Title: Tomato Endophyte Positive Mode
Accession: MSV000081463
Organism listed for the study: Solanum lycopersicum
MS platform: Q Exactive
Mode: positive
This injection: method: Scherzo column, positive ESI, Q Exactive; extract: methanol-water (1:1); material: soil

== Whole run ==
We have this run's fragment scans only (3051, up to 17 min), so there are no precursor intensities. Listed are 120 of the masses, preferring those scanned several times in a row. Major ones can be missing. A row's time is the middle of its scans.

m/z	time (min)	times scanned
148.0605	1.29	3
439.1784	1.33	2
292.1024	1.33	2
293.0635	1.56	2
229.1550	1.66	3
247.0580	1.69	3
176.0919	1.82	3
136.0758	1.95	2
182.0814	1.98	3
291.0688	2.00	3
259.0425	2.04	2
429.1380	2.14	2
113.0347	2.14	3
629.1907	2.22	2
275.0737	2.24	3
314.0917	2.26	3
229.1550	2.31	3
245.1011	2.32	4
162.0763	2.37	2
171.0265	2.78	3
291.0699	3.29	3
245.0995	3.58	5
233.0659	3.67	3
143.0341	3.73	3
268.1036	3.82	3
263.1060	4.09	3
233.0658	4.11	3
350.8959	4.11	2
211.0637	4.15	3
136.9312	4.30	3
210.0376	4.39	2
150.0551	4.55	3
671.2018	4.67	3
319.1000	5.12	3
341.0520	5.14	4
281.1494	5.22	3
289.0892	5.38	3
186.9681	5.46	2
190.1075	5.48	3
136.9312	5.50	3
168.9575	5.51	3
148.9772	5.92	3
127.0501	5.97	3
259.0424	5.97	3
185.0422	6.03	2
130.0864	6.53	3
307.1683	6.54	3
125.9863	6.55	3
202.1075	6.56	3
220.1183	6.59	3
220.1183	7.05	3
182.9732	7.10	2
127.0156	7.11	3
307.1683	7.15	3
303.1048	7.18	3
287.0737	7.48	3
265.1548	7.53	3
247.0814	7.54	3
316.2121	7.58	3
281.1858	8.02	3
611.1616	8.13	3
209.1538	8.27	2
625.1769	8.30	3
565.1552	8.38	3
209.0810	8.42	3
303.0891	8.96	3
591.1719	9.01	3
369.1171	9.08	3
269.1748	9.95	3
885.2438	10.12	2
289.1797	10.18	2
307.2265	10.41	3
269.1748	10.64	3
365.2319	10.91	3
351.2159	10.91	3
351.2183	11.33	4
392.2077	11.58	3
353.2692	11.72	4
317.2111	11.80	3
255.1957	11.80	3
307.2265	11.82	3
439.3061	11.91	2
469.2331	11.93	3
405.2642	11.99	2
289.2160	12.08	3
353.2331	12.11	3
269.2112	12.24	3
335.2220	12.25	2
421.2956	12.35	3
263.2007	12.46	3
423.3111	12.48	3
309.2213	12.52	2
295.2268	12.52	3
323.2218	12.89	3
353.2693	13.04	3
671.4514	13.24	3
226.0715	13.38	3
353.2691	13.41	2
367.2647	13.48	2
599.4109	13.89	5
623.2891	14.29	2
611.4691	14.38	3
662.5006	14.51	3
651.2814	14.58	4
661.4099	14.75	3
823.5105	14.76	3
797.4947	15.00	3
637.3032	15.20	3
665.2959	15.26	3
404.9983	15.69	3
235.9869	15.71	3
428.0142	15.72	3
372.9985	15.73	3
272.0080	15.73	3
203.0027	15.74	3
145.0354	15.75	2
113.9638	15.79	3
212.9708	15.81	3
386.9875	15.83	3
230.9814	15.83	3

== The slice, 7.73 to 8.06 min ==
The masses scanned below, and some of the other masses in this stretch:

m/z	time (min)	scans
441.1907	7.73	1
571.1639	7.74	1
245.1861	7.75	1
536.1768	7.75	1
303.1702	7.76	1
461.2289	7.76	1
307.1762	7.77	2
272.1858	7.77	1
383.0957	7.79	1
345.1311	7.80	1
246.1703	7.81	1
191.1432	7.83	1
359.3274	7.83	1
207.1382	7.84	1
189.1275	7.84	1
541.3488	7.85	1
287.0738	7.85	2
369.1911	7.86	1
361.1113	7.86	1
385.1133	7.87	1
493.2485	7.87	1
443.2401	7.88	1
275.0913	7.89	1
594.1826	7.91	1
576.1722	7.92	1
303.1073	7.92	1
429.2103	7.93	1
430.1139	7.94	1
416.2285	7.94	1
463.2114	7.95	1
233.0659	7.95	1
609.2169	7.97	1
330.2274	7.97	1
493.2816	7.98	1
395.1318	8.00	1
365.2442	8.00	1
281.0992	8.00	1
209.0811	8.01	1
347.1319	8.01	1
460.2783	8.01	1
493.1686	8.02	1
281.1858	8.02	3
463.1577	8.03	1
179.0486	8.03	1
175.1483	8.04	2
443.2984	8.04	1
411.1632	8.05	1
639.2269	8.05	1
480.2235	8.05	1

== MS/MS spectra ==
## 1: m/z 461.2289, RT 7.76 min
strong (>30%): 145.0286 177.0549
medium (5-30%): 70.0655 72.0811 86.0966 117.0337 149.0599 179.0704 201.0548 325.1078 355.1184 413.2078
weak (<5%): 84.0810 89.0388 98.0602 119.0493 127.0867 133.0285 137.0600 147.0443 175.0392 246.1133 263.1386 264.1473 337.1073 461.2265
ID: Ion C24H33N2O7+, likely [M+H]+ of C24H32N2O7; structure open.
Peak formulas, by exact mass: 70.0655 C4H8N+; 72.0811 C4H10N+; 84.0810 C5H10N+; 86.0966 C5H12N+; 117.0337 C8H5O+; 133.0285 C8H5O2+; 137.0600 C8H9O2+; 145.0286 C9H5O2+; 147.0443 C9H7O2+; 149.0599 C9H9O2+; 175.0392 C10H7O3+; 177.0549 C10H9O3+; 179.0704 C10H11O3+; 201.0548 C12H9O3+; 263.1386 C14H19N2O3+; 413.2078 C23H29N2O5+ (loss of CH4O2); 461.2265 precursor
Ranked candidates for C24H32N2O7 [M+H]+: 0.14 COc1cc(C(O)C(CO)Oc2ccc(C=CC(=O)NCCCCN)cc2OC)ccc1O (in silico); 0.86 not listed

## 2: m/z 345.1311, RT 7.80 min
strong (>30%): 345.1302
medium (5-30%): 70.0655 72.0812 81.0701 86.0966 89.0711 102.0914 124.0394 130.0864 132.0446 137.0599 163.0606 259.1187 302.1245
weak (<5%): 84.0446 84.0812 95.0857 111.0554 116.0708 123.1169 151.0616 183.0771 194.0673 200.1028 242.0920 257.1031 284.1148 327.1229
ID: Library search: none. Tentative formulas, best first: C15H17N6O4+, score 0.63. Top candidate: [M+H]+ of C15H16N6O4. If C15H17N6O4+: assigned ions: 302.1245 C14H16N5O3+, 284.1148 C14H14N5O2+, 259.1187 C13H15N4O2+, 257.1031 C13H13N4O2+, 242.0920 C13H12N3O2+, 194.0673 C7H8N5O2+, 183.0771 C8H11N2O3+, 151.0616 C6H7N4O+, 137.0599 C8H9O2+, 132.0446 C8H6NO+, 130.0864 C6H12NO2+, 124.0394 C6H6NO2+, 116.0708 C5H10NO2+, 111.0554 C5H7N2O+, 102.0914 C5H12NO+, 95.0857 C7H11+, 89.0711 C3H9N2O+, 86.0966 C5H12N+, 84.0812 C5H10N+, 84.0446 C4H6NO+, 81.0701 C6H9+, 72.0812 C4H10N+, 70.0655 C4H8N+. Losses from the precursor: HNCO to 302.1245.

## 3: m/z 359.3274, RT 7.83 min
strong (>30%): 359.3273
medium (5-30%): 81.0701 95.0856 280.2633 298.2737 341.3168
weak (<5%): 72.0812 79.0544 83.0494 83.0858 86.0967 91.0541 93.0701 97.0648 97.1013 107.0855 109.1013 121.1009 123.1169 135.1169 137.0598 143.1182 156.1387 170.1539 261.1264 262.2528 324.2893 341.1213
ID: Tentative composition C20H43N2O3+.
Peak formulas, by exact mass: 72.0812 C4H10N+; 79.0544 C6H7+; 81.0701 C6H9+; 83.0494 C5H7O+; 83.0858 C6H11+; 86.0967 C5H12N+; 91.0541 C7H7+; 93.0701 C7H9+; 95.0856 C7H11+; 97.0648 C6H9O+; 97.1013 C7H13+; 107.0855 C8H11+; 109.1013 C8H13+; 121.1009 C9H13+; 123.1169 C9H15+; 135.1169 C10H15+; 137.0598 C8H9O2+; 143.1182 C7H15N2O+; 156.1387 C9H18NO+; 170.1539 C10H20NO+; 262.2528 C18H32N+; 280.2633 C18H34NO+; 298.2737 C18H36NO2+ (loss of C2H7NO); 324.2893 C20H38NO2+ (loss of H2O + NH3); 341.3168 C20H41N2O2+ (loss of H2O); 359.3273 precursor

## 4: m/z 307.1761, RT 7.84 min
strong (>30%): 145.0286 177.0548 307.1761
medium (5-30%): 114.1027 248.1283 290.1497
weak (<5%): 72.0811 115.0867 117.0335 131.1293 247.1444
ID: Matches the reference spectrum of Feruloyl agmatine. Formula C15H22N4O3, ion [M+H]+, structure COc1cc(C=CC(=O)NCCCCN=C(N)N)ccc1O.
Peak formulas, by exact mass: 72.0811 C4H10N+; 114.1027 C5H12N3+; 131.1293 C5H15N4+; 145.0286 C9H5O2+; 177.0548 C10H9O3+ feruloyl acylium; 307.1761 precursor

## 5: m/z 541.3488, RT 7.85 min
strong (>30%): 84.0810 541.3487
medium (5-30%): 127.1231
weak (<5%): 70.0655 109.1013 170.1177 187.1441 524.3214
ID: Composition C28H49N2O8+; not identified further.
Peak formulas, by exact mass: 84.0810 C5H10N+; 127.1231 C7H15N2+; 541.3487 precursor

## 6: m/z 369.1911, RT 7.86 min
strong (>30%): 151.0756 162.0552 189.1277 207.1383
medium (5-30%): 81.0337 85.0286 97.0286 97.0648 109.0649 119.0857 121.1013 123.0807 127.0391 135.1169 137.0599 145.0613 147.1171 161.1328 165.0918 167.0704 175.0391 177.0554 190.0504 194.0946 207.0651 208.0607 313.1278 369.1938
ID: Composition C19H29O7+; not identified further.
Peak formulas, by exact mass: 81.0337 C5H5O+; 85.0286 C4H5O2+; 97.0286 C5H5O2+; 97.0648 C6H9O+; 109.0649 C7H9O+; 119.0857 C9H11+; 121.1013 C9H13+; 123.0807 C8H11O+; 127.0391 C6H7O3+; 135.1169 C10H15+; 137.0599 C8H9O2+; 147.1171 C11H15+; 151.0756 C9H11O2+; 161.1328 C12H17+; 165.0918 C10H13O2+; 167.0704 C9H11O3+; 175.0391 C10H7O3+; 177.0554 C10H9O3+; 189.1277 C13H17O+; 207.0651 C11H11O4+; 207.1383 C13H19O2+; 313.1278 C15H21O7+ (loss of C4H8); 369.1938 precursor

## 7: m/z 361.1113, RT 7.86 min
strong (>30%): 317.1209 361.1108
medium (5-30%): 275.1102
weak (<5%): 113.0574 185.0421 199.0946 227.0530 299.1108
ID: Ion C13H22NaO10+, likely [M+Na]+ of C13H22O10; structure open.
Peak formulas, by exact mass: 227.0530 C8H12NaO6+; 275.1102 C10H20NaO7+ (loss of C3H2O3); 317.1209 C12H22NaO8+ (loss of CO2); 361.1108 precursor

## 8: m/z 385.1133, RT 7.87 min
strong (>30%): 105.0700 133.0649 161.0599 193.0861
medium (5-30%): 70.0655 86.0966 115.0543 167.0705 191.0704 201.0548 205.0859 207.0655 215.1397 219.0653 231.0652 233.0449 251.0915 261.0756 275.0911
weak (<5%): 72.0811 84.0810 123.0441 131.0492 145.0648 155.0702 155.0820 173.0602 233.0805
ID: Composition C17H21O10+; not identified further.
Peak formulas, by exact mass: 105.0700 C8H9+; 115.0543 C9H7+; 123.0441 C7H7O2+; 131.0492 C9H7O+; 133.0649 C9H9O+; 145.0648 C10H9O+; 155.0702 C8H11O3+; 161.0599 C10H9O2+; 167.0705 C9H11O3+; 191.0704 C11H11O3+; 193.0861 C11H13O3+; 201.0548 C12H9O3+; 205.0859 C12H13O3+; 207.0655 C11H11O4+; 219.0653 C12H11O4+; 231.0652 C13H11O4+; 233.0449 C12H9O5+; 233.0805 C13H13O4+; 251.0915 C13H15O5+; 261.0756 C14H13O5+; 275.0911 C15H15O5+

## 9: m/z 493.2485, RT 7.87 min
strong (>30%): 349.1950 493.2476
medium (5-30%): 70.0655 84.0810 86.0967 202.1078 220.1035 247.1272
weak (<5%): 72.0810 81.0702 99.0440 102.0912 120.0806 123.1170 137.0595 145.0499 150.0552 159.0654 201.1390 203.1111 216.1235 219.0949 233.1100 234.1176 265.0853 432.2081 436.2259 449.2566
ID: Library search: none. Tentative formulas, best first: C24H37N4O5S+, score 0.17. Small ions: 159.0654 C7H11O4+, 145.0499 C6H9O4+, 123.1170 C9H15+, 120.0806 C8H10N+, 102.0912 C5H12NO+, 99.0440 C5H7O2+, 86.0967 C5H12N+, 84.0810 C5H10N+, 81.0702 C6H9+, 72.0810 C4H10N+, 70.0655 C4H8N+.

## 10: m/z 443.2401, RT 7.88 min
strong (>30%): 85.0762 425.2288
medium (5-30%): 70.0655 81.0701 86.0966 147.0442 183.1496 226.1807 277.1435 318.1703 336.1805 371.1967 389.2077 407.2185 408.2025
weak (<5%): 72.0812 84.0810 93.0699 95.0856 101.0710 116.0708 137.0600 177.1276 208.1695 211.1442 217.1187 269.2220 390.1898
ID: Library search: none. Tentative formulas, best first: C21H35N2O8+, score 0.65; C22H31N6O4+, score 0.08. Top candidate: [M+H]+ of C21H34N2O8. If C21H35N2O8+: fragments: 425.2288 C21H33N2O7+, 408.2025 C21H30NO7+, 407.2185 C21H31N2O6+, 389.2077 C21H29N2O5+, 371.1967 C21H27N2O4+, 336.1805 C18H26NO5+, 318.1703 C18H24NO4+, 277.1435 C16H21O4+, 226.1807 C13H24NO2+, 183.1496 C10H19N2O+, 147.0442 C9H7O2+, 137.0600 C8H9O2+, 86.0966 C5H12N+, 85.0762 C4H9N2+, 81.0701 C6H9+, 72.0812 C4H10N+, 70.0655 C4H8N+. Losses from the precursor: H2O to 425.2288, H2O + NH3 to 408.2025, 2 H2O to 407.2185, 3 H2O to 389.2077.

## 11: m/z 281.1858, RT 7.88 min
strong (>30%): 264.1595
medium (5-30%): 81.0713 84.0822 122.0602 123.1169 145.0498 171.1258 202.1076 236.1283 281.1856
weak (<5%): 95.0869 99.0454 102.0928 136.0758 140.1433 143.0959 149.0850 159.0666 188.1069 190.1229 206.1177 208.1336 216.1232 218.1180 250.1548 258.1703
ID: Composition C15H25N2O3+; not identified further.
Peak formulas, by exact mass: 122.0602 C7H8NO+; 123.1169 C9H15+; 206.1177 C12H16NO2+ (loss of C3H9NO); 208.1336 C12H18NO2+ (loss of C3H7NO); 236.1283 C13H18NO3+ (loss of C2H7N); 264.1595 C15H22NO3+ (loss of NH3); 281.1856 precursor

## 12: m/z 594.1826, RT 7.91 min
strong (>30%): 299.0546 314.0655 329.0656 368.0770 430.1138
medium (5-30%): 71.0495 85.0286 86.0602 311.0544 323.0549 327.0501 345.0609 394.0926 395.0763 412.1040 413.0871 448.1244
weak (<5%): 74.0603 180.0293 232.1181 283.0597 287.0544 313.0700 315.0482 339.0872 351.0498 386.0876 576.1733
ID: Composition C27H32NO14+; not identified further.
Peak formulas, by exact mass: 71.0495 C4H7O+; 85.0286 C4H5O2+; 86.0602 C4H8NO+; 287.0544 C15H11O6+; 299.0546 C16H11O6+; 311.0544 C17H11O6+; 314.0655 C16H12NO6+; 323.0549 C18H11O6+; 327.0501 C17H11O7+; 329.0656 C17H13O7+; 345.0609 C17H13O8+; 368.0770 C19H14NO7+; 412.1040 C21H18NO8+; 413.0871 C21H17O9+; 430.1138 C21H20NO9+; 448.1244 C21H22NO10+

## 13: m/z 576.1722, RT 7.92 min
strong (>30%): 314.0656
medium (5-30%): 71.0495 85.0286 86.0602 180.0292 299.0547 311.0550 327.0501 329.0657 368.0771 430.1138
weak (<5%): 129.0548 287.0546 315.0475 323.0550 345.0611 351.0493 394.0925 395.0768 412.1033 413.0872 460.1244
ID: Composition C27H30NO13+; not identified further. Another ion of the same compound would help confirm this.
Peak formulas, by exact mass: 71.0495 C4H7O+; 85.0286 C4H5O2+; 86.0602 C4H8NO+; 180.0292 C8H6NO4+; 299.0547 C16H11O6+; 311.0550 C17H11O6+; 314.0656 C16H12NO6+; 327.0501 C17H11O7+; 329.0657 C17H13O7+; 345.0611 C17H13O8+; 368.0771 C19H14NO7+; 430.1138 C21H20NO9+

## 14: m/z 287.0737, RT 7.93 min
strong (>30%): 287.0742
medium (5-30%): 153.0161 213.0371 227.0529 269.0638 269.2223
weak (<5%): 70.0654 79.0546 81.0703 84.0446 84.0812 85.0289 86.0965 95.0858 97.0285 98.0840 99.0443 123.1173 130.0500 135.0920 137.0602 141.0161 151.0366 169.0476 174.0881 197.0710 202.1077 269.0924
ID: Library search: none. Tentative formulas, best first: C8H11N6O6+, score 0.54. Top candidate: [M+H]+ of C8H10N6O6. If C8H11N6O6+: assigned ions: 269.0638 C8H9N6O5+, 227.0529 C6H7N6O4+, 130.0500 C5H8NO3+, 84.0812 C5H10N+, 84.0446 C4H6NO+, 70.0654 C4H8N+. Losses from the precursor: H2O to 269.0638, C2H4O2 to 227.0529.

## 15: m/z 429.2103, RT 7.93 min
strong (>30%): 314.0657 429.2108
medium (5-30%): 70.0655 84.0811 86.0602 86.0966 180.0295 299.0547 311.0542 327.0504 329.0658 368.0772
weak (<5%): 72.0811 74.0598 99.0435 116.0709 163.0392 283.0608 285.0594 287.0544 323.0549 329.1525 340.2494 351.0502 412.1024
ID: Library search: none. No formula scored well. Small ions: 86.0966 C5H12N+, 86.0602 C4H8NO+, 84.0811 C5H10N+, 70.0655 C4H8N+.

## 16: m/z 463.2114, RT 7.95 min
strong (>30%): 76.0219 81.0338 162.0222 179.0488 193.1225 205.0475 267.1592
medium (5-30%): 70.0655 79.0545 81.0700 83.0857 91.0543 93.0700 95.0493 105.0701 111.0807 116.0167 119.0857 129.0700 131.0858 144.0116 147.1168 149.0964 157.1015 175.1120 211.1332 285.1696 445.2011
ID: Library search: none. Tentative formulas, best first: C20H35N2O8S+, score 0.42. Losses from the precursor: H2O to 445.2011. Small ions: 157.1015 C12H13+, 149.0964 C10H13O+, 147.1168 C11H15+, 131.0858 C10H11+, 129.0700 C10H9+, 119.0857 C9H11+, 111.0807 C7H11O+, 105.0701 C8H9+, 95.0493 C6H7O+, 93.0700 C7H9+, 91.0543 C7H7+, 83.0857 C6H11+, 81.0700 C6H9+, 81.0338 C5H5O+, 79.0545 C6H7+, 70.0655 C4H8N+.

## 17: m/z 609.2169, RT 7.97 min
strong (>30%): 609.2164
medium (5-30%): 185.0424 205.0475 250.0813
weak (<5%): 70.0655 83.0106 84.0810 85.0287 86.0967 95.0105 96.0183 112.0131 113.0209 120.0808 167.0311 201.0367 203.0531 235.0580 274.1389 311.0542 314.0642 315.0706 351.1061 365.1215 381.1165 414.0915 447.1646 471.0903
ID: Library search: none. No formula scored well. Losses from the precursor: C6H10O5 to 447.1646. Small ions: 120.0808 C8H10N+, 86.0967 C5H12N+, 85.0287 C4H5O2+, 84.0810 C5H10N+, 70.0655 C4H8N+.

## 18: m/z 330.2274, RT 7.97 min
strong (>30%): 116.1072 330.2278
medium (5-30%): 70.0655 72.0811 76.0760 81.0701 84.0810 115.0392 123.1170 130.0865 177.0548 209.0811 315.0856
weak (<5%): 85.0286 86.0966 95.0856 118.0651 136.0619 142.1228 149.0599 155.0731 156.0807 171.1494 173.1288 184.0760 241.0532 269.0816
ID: Ion C17H32NO5+, likely [M+H]+ of C17H31NO5; structure open. A better scan would help confirm this.
Peak formulas, by exact mass: 70.0655 C4H8N+; 72.0811 C4H10N+; 76.0760 C3H10NO+; 81.0701 C6H9+; 84.0810 C5H10N+; 86.0966 C5H12N+; 115.0392 C5H7O3+; 116.1072 C6H14NO+; 123.1170 C9H15+; 130.0865 C6H12NO2+; 142.1228 C8H16NO+; 177.0548 C10H9O3+; 330.2278 precursor
Ranked candidates for C17H31NO5 [M+H]+: 0.07 COCCN1C(C)(C)CC(OC(=O)CCCC(=O)O)CC1(C)C (in silico); 0.05 COCCN1C(C)(C)CC(OC(=O)CCC(=O)OC)CC1(C)C (in silico); 0.88 not listed

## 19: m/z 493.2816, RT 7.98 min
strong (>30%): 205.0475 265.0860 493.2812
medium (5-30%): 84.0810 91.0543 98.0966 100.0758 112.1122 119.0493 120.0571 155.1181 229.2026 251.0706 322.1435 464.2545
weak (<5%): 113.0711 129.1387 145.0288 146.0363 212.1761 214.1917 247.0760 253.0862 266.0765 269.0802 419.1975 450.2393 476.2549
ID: Tentatively O=C1C2c3cc(ccc3OC2c2ccc(O)cc2)C2CC(O)=NCCCN1CCCCNCCCN2 or a related isomer (C28H36N4O4, [M+H]+). Class: 2-arylbenzofuran flavonoids.
Peak formulas, by exact mass: 84.0810 C5H10N+; 91.0543 C7H7+; 98.0966 C6H12N+; 100.0758 C5H10NO+; 112.1122 C7H14N+; 113.0711 C5H9N2O+; 119.0493 C8H7O+; 120.0571 C8H8O+•; 129.1387 C7H17N2+; 145.0288 C9H5O2+; 155.1181 C8H15N2O+; 212.1761 C11H22N3O+; 214.1917 C11H24N3O+; 229.2026 C11H25N4O+; 247.0760 C17H11O2+; 251.0706 C16H11O3+; 253.0862 C16H13O3+; 265.0860 C17H13O3+; 322.1435 C20H20NO3+; 419.1975 C25H27N2O4+ (loss of C3H10N2); 450.2393 C26H32N3O4+ (loss of C2H5N); 464.2545 C27H34N3O4+ (loss of CH3N); 476.2549 C28H34N3O4+ (loss of NH3); 493.2812 precursor
Ranked candidates for C28H36N4O4 [M+H]+: 0.37 O=C1C2c3cc(ccc3OC2c2ccc(O)cc2)C2CC(O)=NCCCN1CCCCNCCCN2; 0.08 O=C1CC2NCCCCNCCCN(CCCN1)C(=O)C1c3cc2ccc3OC1c1ccc(O)cc1; 0.08 O=C1CC2NCCCNCCCCN(CCCN1)C(=O)C=Cc1ccc(O)c(c1)Oc1ccc2cc1; 0.06 O=C1CC2NCCCNCCCCN(CCCN1)C(=O)C1c3c(cccc32)OC1c1ccc(O)cc1; 0.41 not listed

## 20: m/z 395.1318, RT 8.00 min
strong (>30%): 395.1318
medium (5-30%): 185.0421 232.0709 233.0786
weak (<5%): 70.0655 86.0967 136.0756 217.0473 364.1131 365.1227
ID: C17H24O9, seen as [M+Na]+. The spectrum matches Syringin, COc1cc(C=CCO)cc(OC)c1OC1OC(CO)C(O)C(O)C1O (MSI level 2). Regioisomers cannot be ruled out by MS2.
Peak formulas, by exact mass: 185.0421 C6H10NaO5+; 217.0473 C10H10NaO4+; 232.0709 C11H13NaO4+•; 233.0786 C11H14NaO4+; 364.1131 C16H21NaO8+•; 365.1227 C16H22NaO8+ (loss of CH2O); 395.1318 precursor

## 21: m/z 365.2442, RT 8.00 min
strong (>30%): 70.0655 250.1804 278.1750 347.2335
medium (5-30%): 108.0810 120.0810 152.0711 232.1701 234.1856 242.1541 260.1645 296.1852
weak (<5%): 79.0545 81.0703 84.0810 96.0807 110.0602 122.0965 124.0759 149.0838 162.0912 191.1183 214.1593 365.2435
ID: Composition C20H33N2O4+; not identified further.
Peak formulas, by exact mass: 70.0655 C4H8N+; 108.0810 C7H10N+; 120.0810 C8H10N+; 152.0711 C8H10NO2+; 232.1701 C15H22NO+; 234.1856 C15H24NO+; 250.1804 C15H24NO2+; 260.1645 C16H22NO2+; 278.1750 C16H24NO3+ (loss of C4H9NO); 296.1852 C16H26NO4+ (loss of C4H7N); 347.2335 C20H31N2O3+ (loss of H2O); 365.2435 precursor

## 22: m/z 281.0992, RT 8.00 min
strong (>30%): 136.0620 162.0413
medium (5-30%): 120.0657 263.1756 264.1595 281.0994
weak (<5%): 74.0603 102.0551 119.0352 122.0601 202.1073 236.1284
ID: Tentatively 3-hydroxy-2-(7H-purin-6-ylcarbamoylamino)butanoic acid, CC(O)C(NC(=O)Nc1ncnc2nc[nH]c12)C(=O)O (C10H12N6O4, [M+H]+).
Peak formulas, by exact mass: 120.0657 C4H10NO3+; 136.0620 C5H6N5+; 162.0413 C6H4N5O+; 281.0994 precursor
Ranked candidates for C10H12N6O4 [M+H]+: 0.65 3-hydroxy-2-(7H-purin-6-ylcarbamoylamino)butanoic acid, CC(O)C(NC(=O)Nc1ncnc2nc[nH]c12)C(=O)O; 0.35 not listed

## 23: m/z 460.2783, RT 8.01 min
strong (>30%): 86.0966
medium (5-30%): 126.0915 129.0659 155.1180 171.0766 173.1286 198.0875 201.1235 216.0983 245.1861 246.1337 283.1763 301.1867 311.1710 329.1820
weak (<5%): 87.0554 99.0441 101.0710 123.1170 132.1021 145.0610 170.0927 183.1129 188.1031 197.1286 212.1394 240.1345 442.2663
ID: Ion C20H38N5O7+, likely [M+H]+ of C20H37N5O7; structure open.
Peak formulas, by exact mass: 86.0966 C5H12N+; 101.0710 C4H9N2O+; 126.0915 C7H12NO+; 129.0659 C5H9N2O2+; 155.1180 C8H15N2O+; 170.0927 C7H12N3O2+; 171.0766 C7H11N2O3+; 173.1286 C8H17N2O2+; 198.0875 C8H12N3O3+; 201.1235 C9H17N2O3+; 212.1394 C10H18N3O2+; 216.0983 C8H14N3O4+; 245.1861 C12H25N2O3+; 246.1337 C11H20NO5+; 301.1867 C13H25N4O4+; 311.1710 C14H23N4O4+; 329.1820 C14H25N4O5+

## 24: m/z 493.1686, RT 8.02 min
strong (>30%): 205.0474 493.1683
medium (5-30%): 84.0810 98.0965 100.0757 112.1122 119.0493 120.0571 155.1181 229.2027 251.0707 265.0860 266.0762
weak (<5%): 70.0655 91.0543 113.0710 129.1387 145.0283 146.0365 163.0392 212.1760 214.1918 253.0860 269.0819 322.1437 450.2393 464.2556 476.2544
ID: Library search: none. No formula scored well. Small ions: 155.1181 C8H15N2O+, 112.1122 C7H14N+, 100.0757 C5H10NO+, 98.0965 C6H12N+, 91.0543 C7H7+, 84.0810 C5H10N+.

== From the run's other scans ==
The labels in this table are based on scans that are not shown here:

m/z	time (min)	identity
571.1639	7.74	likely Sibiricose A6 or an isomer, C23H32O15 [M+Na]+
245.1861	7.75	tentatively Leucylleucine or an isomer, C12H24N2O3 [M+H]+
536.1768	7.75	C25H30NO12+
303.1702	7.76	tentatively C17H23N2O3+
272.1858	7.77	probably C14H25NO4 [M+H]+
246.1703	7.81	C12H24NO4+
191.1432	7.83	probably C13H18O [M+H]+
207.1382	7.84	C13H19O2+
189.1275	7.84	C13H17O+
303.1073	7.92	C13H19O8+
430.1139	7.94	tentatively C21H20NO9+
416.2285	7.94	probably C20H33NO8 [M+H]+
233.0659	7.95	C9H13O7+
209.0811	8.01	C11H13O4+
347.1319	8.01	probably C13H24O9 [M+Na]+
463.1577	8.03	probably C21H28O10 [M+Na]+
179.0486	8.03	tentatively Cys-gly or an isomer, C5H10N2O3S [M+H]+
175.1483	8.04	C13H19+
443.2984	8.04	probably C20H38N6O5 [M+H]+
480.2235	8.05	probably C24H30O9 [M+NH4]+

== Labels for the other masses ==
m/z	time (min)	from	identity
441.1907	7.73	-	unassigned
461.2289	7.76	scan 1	probably C24H32N2O7 [M+H]+
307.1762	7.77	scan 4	putatively Feruloyl agmatine, C15H22N4O3 [M+H]+
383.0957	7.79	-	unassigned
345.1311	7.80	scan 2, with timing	probably [M+K]+ of the molecule that gives 307.1762 (putatively Feruloyl agmatine)
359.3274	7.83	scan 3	tentatively C20H43N2O3+
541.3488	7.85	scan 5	C28H49N2O8+
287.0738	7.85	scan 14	unassigned
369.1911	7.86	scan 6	C19H29O7+
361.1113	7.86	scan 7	probably C13H22O10 [M+Na]+
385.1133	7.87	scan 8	C17H21O10+
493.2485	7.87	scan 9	unassigned
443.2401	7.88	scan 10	unassigned
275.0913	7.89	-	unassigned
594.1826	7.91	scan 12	C27H32NO14+
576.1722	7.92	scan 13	probably C27H30NO13+
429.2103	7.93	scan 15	unassigned
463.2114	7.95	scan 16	unassigned
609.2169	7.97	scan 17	unassigned
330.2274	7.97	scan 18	probably C17H31NO5 [M+H]+
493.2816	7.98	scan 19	tentatively O=C1C2c3cc(ccc3OC2c2ccc(O)cc2)C2CC(O)=NCCCN1CCCCNCCCN2 or an isomer, C28H36N4O4 [M+H]+
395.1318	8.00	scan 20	putatively Syringin or an isomer, C17H24O9 [M+Na]+
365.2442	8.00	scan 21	C20H33N2O4+
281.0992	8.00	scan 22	tentatively 3-hydroxy-2-(7H-purin-6-ylcarbamoylamino)butanoic acid, C10H12N6O4 [M+H]+
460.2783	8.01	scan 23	probably C20H37N5O7 [M+H]+
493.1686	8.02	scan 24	unassigned
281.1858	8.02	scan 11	C15H25N2O3+
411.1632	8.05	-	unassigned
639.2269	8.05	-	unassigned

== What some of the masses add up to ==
- At 7.77 min, 2 masses probably come from one molecule, putatively Feruloyl agmatine (C15H22N4O3): 307.1762 [M+H]+ and 345.1311 [M+K]+.